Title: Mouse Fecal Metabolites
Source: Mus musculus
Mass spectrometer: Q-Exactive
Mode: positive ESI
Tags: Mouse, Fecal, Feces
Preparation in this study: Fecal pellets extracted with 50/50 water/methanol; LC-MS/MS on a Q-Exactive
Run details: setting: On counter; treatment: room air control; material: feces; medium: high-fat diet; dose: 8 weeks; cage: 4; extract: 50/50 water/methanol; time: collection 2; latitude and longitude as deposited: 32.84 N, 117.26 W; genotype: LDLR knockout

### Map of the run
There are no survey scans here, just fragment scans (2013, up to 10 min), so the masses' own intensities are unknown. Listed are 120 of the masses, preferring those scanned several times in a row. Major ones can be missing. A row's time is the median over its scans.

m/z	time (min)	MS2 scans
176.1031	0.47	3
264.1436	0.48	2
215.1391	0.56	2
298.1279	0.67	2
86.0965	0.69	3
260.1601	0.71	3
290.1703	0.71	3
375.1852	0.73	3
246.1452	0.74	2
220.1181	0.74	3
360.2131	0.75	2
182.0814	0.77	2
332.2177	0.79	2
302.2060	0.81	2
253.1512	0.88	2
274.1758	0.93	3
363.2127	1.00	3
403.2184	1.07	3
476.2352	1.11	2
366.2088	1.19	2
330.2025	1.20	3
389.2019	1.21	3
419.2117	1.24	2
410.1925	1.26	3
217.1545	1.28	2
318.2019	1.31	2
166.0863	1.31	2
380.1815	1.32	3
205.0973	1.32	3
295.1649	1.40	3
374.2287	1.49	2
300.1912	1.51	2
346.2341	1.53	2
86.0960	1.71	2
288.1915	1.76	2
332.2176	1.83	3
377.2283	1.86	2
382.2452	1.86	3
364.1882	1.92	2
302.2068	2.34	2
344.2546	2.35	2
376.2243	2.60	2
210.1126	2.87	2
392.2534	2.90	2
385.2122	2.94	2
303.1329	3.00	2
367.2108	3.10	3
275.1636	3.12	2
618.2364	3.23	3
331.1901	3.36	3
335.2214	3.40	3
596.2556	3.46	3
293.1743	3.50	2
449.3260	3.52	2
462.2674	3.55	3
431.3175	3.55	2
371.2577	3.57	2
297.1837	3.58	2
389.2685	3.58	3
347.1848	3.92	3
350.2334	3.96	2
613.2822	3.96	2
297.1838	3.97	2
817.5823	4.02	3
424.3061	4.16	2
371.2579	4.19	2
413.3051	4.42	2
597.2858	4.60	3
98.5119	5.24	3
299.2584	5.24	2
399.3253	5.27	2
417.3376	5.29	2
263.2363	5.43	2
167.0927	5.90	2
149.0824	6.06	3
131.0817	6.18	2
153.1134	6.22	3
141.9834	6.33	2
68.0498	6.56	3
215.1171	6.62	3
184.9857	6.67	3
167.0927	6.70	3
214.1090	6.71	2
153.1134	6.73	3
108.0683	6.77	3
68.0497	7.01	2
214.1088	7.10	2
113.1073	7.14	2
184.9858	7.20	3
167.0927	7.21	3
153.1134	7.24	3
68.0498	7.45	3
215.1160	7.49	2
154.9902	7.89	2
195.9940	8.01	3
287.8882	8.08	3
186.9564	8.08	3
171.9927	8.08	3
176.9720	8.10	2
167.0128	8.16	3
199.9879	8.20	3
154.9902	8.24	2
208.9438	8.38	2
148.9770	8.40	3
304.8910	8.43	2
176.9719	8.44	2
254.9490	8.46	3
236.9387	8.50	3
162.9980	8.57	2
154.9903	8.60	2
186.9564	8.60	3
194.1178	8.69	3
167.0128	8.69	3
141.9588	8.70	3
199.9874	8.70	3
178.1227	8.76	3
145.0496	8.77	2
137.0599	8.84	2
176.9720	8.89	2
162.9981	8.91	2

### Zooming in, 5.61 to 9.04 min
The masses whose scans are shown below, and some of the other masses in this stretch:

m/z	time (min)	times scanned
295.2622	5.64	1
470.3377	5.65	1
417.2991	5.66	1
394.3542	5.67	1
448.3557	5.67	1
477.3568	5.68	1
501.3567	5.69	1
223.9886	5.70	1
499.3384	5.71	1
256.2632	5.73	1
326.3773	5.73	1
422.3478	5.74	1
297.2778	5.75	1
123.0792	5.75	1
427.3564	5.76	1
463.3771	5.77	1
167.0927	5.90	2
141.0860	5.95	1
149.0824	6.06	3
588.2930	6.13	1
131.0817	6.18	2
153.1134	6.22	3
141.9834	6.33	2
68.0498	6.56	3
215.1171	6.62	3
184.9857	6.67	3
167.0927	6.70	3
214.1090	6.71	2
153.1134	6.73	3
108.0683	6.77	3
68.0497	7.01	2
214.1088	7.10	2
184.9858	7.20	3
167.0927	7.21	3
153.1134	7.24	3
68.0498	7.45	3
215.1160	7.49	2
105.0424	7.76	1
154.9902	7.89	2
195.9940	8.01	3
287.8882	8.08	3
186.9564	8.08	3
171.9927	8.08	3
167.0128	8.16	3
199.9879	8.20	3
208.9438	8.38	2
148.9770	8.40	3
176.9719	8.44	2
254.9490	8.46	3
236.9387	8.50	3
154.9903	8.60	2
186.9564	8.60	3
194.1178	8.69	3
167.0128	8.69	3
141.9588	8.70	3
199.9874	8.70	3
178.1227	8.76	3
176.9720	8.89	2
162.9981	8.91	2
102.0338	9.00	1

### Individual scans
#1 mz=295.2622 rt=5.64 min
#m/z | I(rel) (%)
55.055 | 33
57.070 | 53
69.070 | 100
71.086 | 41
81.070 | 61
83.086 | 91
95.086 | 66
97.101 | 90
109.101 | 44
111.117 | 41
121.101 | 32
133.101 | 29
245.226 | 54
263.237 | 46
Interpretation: Tentatively the lipid FA 18:1;O methyl ester (C19H36O3, [M+H-H2O]+). Confidence 0.66.
Peak formulas, by exact mass: 263.237: C18H31O+ | 245.226: C18H29+ | 133.101: C10H13+ | 121.101: C9H13+ | 111.117: C8H15+ | 109.101: C8H13+ | 97.101: C7H13+ | 95.086: C7H11+ | 83.086: C6H11+ | 81.070: C6H9+ | 71.086: C5H11+ | 69.070: C5H9+ | 57.070: C4H9+ | 55.055: C4H7+

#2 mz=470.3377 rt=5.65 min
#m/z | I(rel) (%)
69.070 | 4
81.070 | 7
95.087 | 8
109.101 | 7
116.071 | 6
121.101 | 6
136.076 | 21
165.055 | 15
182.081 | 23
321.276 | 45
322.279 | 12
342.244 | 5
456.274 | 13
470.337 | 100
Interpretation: By mass alone: 121.101 C9H13+, 116.071 C5H10NO2+, 109.101 C8H13+, 95.087 C7H11+, 81.070 C6H9+, 69.070 C5H9+. Ranked ion formulas (unconfirmed): C28H44N3O3+, score 0.21.

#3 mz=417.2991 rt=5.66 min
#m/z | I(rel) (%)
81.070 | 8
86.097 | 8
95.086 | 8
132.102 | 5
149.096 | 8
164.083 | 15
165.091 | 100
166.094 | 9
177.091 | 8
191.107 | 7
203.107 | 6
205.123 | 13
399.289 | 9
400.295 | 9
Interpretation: Likely formula C26H40O4 ([M+H]+, ion C26H41O4+). Confidence 0.85. Class: Prenol lipids.
Structure candidates for C26H40O4 [M+H]+, most likely first: 0.08 CC(=CCCCCC(C)C(=O)O)CCCC1(C)CCc2c(C)c(O)c(C)c(C)c2O1 | 0.05 CC(=CCCC(C)CCCC1(C)CCc2c(C)c(O)c(C)c(C)c2O1)CCC(=O)O (in silico) | 0.87 not listed
Peak formulas, by exact mass: 399.289: C26H39O3+ | 205.123: C13H17O2+ | 203.107: C13H15O2+ | 191.107: C12H15O2+ | 177.091: C11H13O2+ | 165.091: C10H13O2+ | 164.083: C10H12O2+• | 149.096: C10H13O+ | 95.086: C7H11+ | 81.070: C6H9+

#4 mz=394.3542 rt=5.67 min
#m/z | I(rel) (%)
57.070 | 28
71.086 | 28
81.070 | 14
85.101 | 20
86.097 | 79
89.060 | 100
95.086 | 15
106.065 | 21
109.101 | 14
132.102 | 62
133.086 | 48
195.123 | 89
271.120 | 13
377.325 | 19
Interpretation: Tentative composition C21H48NO5+. Confidence 0.60.
Peak formulas, by exact mass: 377.325: C21H45O5+ | 195.123: C8H19O5+ | 109.101: C8H13+ | 95.086: C7H11+ | 85.101: C6H13+ | 81.070: C6H9+ | 71.086: C5H11+ | 57.070: C4H9+

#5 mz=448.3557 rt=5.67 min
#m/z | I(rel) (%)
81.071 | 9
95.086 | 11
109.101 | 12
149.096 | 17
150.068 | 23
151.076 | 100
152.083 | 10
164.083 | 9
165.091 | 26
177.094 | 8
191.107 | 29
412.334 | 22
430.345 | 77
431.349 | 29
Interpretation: Neutral losses: H2O to 430.345, 2 H2O to 412.334. By mass alone: 109.101 C8H13+, 95.086 C7H11+, 81.071 C6H9+. Ranked ion formulas (unconfirmed): C26H46N3O3+, score 0.44.

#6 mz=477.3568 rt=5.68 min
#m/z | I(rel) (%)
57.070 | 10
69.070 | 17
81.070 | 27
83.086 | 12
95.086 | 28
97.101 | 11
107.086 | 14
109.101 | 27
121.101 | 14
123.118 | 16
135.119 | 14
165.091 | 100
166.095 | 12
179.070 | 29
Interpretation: Likely formula C29H48O5 ([M+H]+, ion C29H49O5+). Confidence 0.86. Class: Prenol lipids.
Structure candidates for C29H48O5 [M+H]+, most likely first: 0.20 CC1=C(C)C(=O)C(CCC(C)(O)CCCC(C)CCCC(C)CCCC(C)C(=O)O)=C(C)C1=O | 0.80 not listed
Peak formulas, by exact mass: 179.070: C10H11O3+ | 165.091: C10H13O2+ | 121.101: C9H13+ | 109.101: C8H13+ | 107.086: C8H11+ | 97.101: C7H13+ | 95.086: C7H11+ | 83.086: C6H11+ | 81.070: C6H9+ | 69.070: C5H9+ | 57.070: C4H9+

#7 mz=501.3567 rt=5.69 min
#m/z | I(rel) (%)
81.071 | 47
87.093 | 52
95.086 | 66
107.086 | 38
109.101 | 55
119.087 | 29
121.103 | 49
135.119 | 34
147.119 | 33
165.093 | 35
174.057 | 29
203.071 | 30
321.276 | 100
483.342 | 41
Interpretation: By mass alone: 109.101 C8H13+, 107.086 C8H11+, 95.086 C7H11+, 87.093 C4H11N2+, 81.071 C6H9+.

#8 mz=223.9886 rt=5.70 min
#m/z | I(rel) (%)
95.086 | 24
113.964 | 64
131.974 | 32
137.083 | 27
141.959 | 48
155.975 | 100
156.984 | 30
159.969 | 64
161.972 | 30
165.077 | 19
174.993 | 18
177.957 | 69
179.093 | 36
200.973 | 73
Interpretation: Reads as inorganic or metal-containing ion. Confidence 0.80.

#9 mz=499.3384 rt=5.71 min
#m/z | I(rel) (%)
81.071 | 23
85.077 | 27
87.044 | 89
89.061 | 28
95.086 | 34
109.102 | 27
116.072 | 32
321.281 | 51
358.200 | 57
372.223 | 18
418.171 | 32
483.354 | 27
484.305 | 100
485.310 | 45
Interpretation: Appears at about the same time as scan 6, and the two masses fit one molecule, C29H48O5, as [M+H]+ there and [M+Na]+ here. That would make the ion C29H48NaO5+.

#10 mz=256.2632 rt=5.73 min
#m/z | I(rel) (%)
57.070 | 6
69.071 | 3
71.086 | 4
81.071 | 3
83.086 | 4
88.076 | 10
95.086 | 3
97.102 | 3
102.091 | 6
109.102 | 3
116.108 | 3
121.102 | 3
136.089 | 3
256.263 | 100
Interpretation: [M+H]+ of C16H33NO; probably Palmitamide, CCCCCCCCCCCCCCCC(N)=O or a near isomer. Confidence 0.76.
Peak formulas, by exact mass: 256.263: C16H34NO+ precursor | 102.091: C5H12NO+ | 97.102: C7H13+ | 95.086: C7H11+ | 88.076: C4H10NO+ | 83.086: C6H11+ | 81.071: C6H9+ | 71.086: C5H11+ | 69.071: C5H9+ | 57.070: C4H9+

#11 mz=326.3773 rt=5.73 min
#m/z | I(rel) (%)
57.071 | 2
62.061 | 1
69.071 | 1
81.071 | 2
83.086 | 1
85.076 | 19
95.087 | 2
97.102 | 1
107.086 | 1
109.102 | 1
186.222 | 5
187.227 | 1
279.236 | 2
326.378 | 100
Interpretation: Tentative composition C22H48N+.

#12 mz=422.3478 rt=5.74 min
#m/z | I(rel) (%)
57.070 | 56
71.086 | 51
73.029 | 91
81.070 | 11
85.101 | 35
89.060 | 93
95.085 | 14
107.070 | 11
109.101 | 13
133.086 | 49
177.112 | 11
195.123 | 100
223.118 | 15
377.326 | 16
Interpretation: Likely formula C22H44O6 ([M+NH4]+, ion C22H48NO6+). A better scan would help confirm this. Confidence 0.84.
Structure candidates for C22H44O6 [M+NH4]+, most likely first: 0.16 CCCCCCCCCCCCCOCCOCCOCCOCCOC=O (in silico) | 0.84 not listed
Peak formulas, by exact mass: 377.326: C21H45O5+ | 223.118: C9H19O6+ | 195.123: C8H19O5+ | 109.101: C8H13+ | 107.070: C4H11O3+ | 95.085: C7H11+ | 85.101: C6H13+ | 81.070: C6H9+ | 73.029: C3H5O2+ | 71.086: C5H11+ | 57.070: C4H9+

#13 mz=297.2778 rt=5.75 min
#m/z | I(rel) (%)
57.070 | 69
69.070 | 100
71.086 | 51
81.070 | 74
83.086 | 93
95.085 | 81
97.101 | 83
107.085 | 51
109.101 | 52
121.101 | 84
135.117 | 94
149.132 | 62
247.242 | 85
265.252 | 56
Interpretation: Tentatively the lipid FA 18:1 methyl ester (C19H36O2, [M+H]+). Confidence 0.65.
Peak formulas, by exact mass: 265.252: C18H33O+ | 247.242: C18H31+ | 149.132: C11H17+ | 135.117: C10H15+ | 121.101: C9H13+ | 109.101: C8H13+ | 107.085: C8H11+ | 97.101: C7H13+ | 95.085: C7H11+ | 83.086: C6H11+ | 81.070: C6H9+ | 71.086: C5H11+ | 69.070: C5H9+ | 57.070: C4H9+

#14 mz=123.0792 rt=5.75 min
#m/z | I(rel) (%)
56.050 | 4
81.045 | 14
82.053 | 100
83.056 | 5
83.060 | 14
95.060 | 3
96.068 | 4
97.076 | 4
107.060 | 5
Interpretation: By mass alone: 83.060 C4H7N2+, 81.045 C4H5N2+.

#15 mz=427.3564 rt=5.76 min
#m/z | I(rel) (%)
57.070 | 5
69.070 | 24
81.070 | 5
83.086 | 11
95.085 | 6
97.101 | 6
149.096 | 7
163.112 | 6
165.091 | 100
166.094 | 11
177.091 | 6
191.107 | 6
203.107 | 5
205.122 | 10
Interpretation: Likely formula C29H46O2 ([M+H]+, ion C29H47O2+). Confidence 0.84.
Structure candidates for C29H46O2 [M+H]+, most likely first: 0.49 CC(C)=CCCC(C)=CCCC(C)CCCC1(C)CCc2c(C)c(O)c(C)c(C)c2O1 | 0.51 not listed
Peak formulas, by exact mass: 205.122: C13H17O2+ | 203.107: C13H15O2+ | 191.107: C12H15O2+ | 177.091: C11H13O2+ | 165.091: C10H13O2+ | 163.112: C11H15O+ | 149.096: C10H13O+ | 97.101: C7H13+ | 95.085: C7H11+ | 83.086: C6H11+ | 81.070: C6H9+ | 69.070: C5H9+ | 57.070: C4H9+

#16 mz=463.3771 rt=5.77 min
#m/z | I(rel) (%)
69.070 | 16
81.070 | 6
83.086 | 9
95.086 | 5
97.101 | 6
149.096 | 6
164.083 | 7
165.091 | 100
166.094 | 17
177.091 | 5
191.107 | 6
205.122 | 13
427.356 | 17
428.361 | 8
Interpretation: Tentatively Cc1c(C)c2c(c(C)c1O)CCC(C)(CCCC(C)CCCC(C)(O)CCCC(C)(C)O)O2 or a related isomer (C29H50O4, [M+H]+). Confidence 0.51.
Structure candidates for C29H50O4 [M+H]+, most likely first: 0.15 Cc1c(C)c2c(c(C)c1O)CCC(C)(CCCC(C)CCCC(C)(O)CCCC(C)(C)O)O2 | 0.05 Cc1c(C)c2c(c(C)c1O)CCC(C)(CCCC(C)CC(O)CC(C)CCCC(C)(C)O)O2 | 0.80 not listed
Peak formulas, by exact mass: 427.356: C29H47O2+ | 205.122: C13H17O2+ | 191.107: C12H15O2+ | 177.091: C11H13O2+ | 165.091: C10H13O2+ | 149.096: C10H13O+ | 97.101: C7H13+ | 95.086: C7H11+ | 83.086: C6H11+ | 81.070: C6H9+ | 69.070: C5H9+

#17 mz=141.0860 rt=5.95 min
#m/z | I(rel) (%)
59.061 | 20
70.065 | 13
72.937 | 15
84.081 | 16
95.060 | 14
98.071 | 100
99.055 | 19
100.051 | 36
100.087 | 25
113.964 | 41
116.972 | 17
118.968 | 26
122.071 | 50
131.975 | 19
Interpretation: No annotation.

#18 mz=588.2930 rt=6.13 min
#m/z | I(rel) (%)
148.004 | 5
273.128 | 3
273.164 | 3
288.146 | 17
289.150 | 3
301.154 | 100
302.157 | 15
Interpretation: No annotation.

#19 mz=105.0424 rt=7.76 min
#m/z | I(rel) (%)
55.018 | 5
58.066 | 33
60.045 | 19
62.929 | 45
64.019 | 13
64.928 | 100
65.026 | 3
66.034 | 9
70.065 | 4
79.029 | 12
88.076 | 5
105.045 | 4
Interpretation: Ion formula C4H6N2Na+; adduct and structure open. This ion alone may not settle the call. Much of the strong signal is not assigned to this ion.

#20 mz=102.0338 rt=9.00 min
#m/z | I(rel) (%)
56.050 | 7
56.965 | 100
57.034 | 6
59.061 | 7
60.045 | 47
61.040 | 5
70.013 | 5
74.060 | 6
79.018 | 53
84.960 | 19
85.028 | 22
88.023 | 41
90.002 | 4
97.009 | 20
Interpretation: No annotation.

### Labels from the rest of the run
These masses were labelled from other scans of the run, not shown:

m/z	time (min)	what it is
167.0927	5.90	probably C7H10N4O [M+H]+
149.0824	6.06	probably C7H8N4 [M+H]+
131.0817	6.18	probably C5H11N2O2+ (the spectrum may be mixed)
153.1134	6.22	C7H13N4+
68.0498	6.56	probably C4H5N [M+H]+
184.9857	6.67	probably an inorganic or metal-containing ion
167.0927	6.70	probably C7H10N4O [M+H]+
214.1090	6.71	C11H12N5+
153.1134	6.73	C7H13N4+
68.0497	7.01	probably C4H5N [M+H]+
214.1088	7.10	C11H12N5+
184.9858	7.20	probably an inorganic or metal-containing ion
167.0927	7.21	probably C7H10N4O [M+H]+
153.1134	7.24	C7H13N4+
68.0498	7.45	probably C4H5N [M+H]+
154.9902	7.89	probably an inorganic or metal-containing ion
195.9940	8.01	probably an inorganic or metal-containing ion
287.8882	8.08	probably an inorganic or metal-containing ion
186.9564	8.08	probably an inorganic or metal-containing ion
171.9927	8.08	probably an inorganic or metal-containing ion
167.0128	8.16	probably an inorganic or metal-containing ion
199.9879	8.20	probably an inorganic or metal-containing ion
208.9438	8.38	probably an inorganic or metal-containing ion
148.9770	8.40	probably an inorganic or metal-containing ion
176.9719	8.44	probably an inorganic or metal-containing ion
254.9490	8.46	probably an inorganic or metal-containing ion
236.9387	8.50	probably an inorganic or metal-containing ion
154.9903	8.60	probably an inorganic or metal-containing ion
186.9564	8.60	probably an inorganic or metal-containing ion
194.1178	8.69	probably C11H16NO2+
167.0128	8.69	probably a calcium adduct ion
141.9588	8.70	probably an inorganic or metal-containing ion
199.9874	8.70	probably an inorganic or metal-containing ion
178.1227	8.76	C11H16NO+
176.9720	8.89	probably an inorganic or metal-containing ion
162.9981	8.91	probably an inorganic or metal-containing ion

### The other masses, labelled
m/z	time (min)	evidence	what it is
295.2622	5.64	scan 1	tentatively FA 18:1;O methyl ester, C19H36O3 [M+H-H2O]+
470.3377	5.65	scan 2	unknown
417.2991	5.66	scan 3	probably C26H40O4 [M+H]+
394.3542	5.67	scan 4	tentatively C21H48NO5+
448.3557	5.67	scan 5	unknown
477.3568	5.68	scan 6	probably C29H48O5 [M+H]+
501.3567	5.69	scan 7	unknown
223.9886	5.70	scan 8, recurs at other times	probably an inorganic or metal-containing ion (perhaps background, or a peak's tail)
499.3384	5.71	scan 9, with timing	probably [M+Na]+ of the molecule that gives 477.3568 (C29H48O5)
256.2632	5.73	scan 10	likely Palmitamide or an isomer, C16H33NO [M+H]+, usually a lab contaminant
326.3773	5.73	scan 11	tentatively C22H48N+
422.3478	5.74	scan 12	probably C22H44O6 [M+NH4]+
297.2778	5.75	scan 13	tentatively FA 18:1 methyl ester, C19H36O2 [M+H]+
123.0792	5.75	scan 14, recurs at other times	unknown (perhaps background, or a peak's tail)
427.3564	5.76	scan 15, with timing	probably [M+H-2H2O]+ of the molecule that gives 463.3771 (C29H50O4)
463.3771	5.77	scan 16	tentatively Cc1c(C)c2c(c(C)c1O)CCC(C)(CCCC(C)CCCC(C)(O)CCCC(C)(C)O)O2 or an isomer, C29H50O4 [M+H]+
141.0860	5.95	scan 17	unknown
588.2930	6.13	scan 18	unknown
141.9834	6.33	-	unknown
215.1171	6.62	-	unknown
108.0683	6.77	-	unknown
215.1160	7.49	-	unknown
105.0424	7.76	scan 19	probably C4H6N2Na+ (the spectrum may be mixed)
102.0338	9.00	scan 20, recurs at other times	unknown (perhaps background, or a peak's tail)

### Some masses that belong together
- At 5.68 min, 2 masses probably come from one molecule, C29H48O5: 477.3568 [M+H]+ and 499.3384 [M+Na]+.
- At 5.77 min, 2 masses probably come from one molecule, tentatively Cc1c(C)c2c(c(C)c1O)CCC(C)(CCCC(C)CCCC(C)(O)CCCC(C)(C)O)O2 or an isomer (C29H50O4): 463.3771 [M+H]+ and 427.3564 [M+H-2H2O]+.